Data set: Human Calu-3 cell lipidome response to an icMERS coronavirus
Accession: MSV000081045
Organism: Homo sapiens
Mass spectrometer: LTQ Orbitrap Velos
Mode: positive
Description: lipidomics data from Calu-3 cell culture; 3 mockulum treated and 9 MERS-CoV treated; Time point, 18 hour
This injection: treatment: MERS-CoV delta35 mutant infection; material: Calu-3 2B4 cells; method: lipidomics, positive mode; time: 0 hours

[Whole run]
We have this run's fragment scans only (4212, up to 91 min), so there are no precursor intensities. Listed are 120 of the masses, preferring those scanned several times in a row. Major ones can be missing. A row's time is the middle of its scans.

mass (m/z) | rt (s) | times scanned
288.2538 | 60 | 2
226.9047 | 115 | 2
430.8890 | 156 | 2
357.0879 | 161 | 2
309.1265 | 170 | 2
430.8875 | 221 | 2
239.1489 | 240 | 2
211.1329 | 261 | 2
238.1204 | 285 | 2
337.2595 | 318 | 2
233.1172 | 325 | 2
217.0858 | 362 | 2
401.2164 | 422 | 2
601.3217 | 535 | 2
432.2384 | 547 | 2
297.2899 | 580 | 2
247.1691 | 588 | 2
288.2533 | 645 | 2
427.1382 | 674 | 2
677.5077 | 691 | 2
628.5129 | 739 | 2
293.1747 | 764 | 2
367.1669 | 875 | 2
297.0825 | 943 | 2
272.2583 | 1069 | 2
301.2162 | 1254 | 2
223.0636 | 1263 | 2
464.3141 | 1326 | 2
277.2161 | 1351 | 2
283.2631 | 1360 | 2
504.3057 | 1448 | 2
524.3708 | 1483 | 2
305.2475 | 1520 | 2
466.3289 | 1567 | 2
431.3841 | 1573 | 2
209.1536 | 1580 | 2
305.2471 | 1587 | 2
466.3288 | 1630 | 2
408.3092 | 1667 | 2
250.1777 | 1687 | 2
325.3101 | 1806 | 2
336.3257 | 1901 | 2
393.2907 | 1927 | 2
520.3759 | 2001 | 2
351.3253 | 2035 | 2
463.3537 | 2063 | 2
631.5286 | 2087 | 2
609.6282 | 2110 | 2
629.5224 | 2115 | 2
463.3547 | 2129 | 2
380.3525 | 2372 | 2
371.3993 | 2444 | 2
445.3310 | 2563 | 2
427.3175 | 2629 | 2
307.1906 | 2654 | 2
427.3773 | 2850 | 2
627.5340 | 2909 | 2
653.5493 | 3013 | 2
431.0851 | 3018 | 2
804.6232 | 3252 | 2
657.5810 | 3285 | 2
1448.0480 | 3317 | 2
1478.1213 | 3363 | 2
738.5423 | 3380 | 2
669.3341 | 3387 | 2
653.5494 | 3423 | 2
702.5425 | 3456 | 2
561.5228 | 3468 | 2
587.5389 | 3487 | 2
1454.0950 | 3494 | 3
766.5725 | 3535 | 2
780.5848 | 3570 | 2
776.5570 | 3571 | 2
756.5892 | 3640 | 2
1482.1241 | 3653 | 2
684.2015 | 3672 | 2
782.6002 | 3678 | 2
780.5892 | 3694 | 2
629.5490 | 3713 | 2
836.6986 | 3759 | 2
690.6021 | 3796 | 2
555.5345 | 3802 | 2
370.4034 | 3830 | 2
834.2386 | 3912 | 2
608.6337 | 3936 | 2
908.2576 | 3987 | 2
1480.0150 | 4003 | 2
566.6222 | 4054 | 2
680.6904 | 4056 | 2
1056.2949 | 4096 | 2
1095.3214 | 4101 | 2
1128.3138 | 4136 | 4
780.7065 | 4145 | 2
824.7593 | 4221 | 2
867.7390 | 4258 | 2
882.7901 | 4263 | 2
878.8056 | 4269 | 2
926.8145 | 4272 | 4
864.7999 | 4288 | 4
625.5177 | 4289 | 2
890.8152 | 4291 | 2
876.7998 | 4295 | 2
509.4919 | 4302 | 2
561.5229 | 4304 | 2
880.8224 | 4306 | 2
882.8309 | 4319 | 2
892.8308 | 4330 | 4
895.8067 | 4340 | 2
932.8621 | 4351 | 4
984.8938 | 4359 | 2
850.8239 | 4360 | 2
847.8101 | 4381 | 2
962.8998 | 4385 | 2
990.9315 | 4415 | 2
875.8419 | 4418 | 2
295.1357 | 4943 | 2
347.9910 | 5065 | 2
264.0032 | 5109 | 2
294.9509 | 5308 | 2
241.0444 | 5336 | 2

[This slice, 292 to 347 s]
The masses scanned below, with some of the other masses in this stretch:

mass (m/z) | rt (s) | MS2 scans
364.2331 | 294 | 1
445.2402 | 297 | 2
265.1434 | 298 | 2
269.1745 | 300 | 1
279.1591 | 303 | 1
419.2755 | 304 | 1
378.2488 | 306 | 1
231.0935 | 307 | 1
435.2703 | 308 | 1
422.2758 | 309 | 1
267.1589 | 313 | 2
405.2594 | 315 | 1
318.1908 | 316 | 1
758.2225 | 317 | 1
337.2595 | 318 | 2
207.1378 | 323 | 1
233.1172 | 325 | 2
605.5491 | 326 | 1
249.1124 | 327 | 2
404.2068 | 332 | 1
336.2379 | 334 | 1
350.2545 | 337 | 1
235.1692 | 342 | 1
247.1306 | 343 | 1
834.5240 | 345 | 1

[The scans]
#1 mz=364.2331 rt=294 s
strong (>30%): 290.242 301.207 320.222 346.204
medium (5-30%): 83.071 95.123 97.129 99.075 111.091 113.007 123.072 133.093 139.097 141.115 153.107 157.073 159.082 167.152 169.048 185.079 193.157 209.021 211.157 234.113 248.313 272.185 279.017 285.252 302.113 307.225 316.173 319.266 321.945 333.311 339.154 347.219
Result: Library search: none. No confident formula. Small ions: 111.091 C6H11N2+.

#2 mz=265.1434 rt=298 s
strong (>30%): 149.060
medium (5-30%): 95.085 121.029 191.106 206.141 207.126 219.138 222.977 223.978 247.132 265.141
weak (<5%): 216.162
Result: C15H21O4+; most likely C15H20O4 as [M+H]+. No structure assigned.
Peak formulas, by exact mass: 95.085 C7H11+ | 121.029 C7H5O2+ | 149.060 C9H9O2+ | 191.106 C12H15O2+ | 219.138 C14H19O2+ | 247.132 C15H19O3+ | 265.141 C15H21O4+ precursor

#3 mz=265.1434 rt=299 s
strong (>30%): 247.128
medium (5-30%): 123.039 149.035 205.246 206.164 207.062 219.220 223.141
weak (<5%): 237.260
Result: Ion formula C15H21O4+; adduct and structure open. A better scan would help confirm this. Some main peaks are unassigned, so the spectrum may be mixed.

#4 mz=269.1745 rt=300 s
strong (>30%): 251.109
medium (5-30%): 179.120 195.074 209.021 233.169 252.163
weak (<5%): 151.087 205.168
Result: Ion formula C15H25O4+; adduct and structure open. A better scan would help confirm this. Some main peaks are unassigned, so the spectrum may be mixed.

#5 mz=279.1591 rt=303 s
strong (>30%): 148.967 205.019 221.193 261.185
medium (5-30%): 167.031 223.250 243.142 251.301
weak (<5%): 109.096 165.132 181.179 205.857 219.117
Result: Ion formula C16H23O4+; adduct and structure open. A better scan would help confirm this. Some main peaks are unassigned, so the spectrum may be mixed.

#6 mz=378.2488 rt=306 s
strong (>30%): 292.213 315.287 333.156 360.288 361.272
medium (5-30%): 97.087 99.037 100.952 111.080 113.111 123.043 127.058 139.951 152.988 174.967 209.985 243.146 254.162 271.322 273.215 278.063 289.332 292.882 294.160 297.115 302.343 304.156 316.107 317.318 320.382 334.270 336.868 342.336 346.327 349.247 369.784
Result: Best ion formula, uncertain: C18H36NO7+. This ion alone may not settle the call. Some main peaks are unassigned, so the spectrum may be mixed.

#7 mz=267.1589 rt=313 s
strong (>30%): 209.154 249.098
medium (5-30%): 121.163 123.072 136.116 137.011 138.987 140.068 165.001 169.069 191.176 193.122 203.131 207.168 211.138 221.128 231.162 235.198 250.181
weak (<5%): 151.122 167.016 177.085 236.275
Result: Best ion formula, uncertain: C15H23O4+. Some main peaks are unassigned, so the spectrum may be mixed.

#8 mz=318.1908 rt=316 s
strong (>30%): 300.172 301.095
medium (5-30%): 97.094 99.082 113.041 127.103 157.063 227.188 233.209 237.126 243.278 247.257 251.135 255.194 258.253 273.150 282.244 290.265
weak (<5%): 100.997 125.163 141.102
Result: Best ion formula, uncertain: C15H28NO6+. A better scan would help confirm this. Some main peaks are unassigned, so the spectrum may be mixed.

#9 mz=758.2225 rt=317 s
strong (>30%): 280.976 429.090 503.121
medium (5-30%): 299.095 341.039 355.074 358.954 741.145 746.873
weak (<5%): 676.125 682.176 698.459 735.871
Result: Likely siloxane background ion. A better scan would help confirm this.

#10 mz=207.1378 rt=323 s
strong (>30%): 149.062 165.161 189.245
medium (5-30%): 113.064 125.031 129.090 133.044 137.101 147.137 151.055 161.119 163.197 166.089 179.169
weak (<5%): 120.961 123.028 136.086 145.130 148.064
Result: Ion formula C13H19O2+; adduct and structure open. A better scan would help confirm this. Some main peaks are unassigned, so the spectrum may be mixed.

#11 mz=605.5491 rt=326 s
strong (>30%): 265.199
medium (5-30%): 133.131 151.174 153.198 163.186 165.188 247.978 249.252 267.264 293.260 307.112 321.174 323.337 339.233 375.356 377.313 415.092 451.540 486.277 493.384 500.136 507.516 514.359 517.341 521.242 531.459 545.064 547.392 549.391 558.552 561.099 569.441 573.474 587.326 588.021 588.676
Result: Ion formula C39H73O4+; adduct and structure open. A better scan would help confirm this.

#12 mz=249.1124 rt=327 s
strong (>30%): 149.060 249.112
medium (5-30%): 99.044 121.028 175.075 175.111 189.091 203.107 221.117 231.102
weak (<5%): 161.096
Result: Ion formula C14H17O4+; adduct and structure open.
Peak formulas, by exact mass: 99.044 C5H7O2+ | 121.028 C7H5O2+ | 149.060 C9H9O2+ | 161.096 C11H13O+ | 175.075 C11H11O2+ | 175.111 C12H15O+ | 189.091 C12H13O2+ | 203.107 C13H15O2+ | 221.117 C13H17O3+ | 231.102 C14H15O3+ | 249.112 C14H17O4+ precursor

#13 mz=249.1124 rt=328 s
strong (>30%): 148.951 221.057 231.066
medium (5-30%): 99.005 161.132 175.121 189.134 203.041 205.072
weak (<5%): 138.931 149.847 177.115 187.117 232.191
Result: Ion formula C14H17O4+; adduct and structure open. A better scan would help confirm this. Some main peaks are unassigned, so the spectrum may be mixed.

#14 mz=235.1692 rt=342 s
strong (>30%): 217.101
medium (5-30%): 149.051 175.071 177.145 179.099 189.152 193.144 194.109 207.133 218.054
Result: Best ion formula, uncertain: C15H23O2+. A better scan would help confirm this. Some main peaks are unassigned, so the spectrum may be mixed.

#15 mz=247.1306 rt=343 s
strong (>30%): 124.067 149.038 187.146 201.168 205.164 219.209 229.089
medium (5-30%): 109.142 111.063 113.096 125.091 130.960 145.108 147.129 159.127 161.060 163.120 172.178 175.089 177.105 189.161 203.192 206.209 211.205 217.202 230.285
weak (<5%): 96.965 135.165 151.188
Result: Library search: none. No confident formula. Small ions: 145.108 C5H13N4O+, 113.096 C7H13O+.

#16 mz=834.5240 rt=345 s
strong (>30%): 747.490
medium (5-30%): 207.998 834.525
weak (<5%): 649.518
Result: Best ion formula, uncertain: C44H78NNaO10P+.

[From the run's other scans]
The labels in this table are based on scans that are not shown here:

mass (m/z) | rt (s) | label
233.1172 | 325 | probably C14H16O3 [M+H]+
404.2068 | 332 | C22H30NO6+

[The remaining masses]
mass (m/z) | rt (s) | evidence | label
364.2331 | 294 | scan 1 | unknown
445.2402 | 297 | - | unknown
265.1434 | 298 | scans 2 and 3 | probably C15H20O4 [M+H]+
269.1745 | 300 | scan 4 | probably C15H25O4+ (the spectrum may be mixed)
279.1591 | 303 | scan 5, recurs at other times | probably C16H23O4+ (the spectrum may be mixed) (perhaps background, or a peak's tail)
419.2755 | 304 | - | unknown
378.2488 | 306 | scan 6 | tentatively C18H36NO7+ (the spectrum may be mixed)
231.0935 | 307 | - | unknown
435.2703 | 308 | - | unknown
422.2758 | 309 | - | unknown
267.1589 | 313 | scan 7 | tentatively C15H23O4+ (the spectrum may be mixed)
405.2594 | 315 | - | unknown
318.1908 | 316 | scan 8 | tentatively C15H28NO6+ (the spectrum may be mixed)
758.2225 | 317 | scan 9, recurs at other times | probably a siloxane background ion (perhaps background, or a peak's tail)
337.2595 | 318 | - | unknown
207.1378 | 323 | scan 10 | probably C13H19O2+ (the spectrum may be mixed)
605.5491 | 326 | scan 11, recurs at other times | probably C39H73O4+ (perhaps background, or a peak's tail)
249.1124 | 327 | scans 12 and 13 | C14H17O4+
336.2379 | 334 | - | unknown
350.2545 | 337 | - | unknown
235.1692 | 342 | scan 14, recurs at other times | tentatively C15H23O2+ (the spectrum may be mixed) (perhaps background, or a peak's tail)
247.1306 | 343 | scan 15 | unknown
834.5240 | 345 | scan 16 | tentatively C44H78NNaO10P+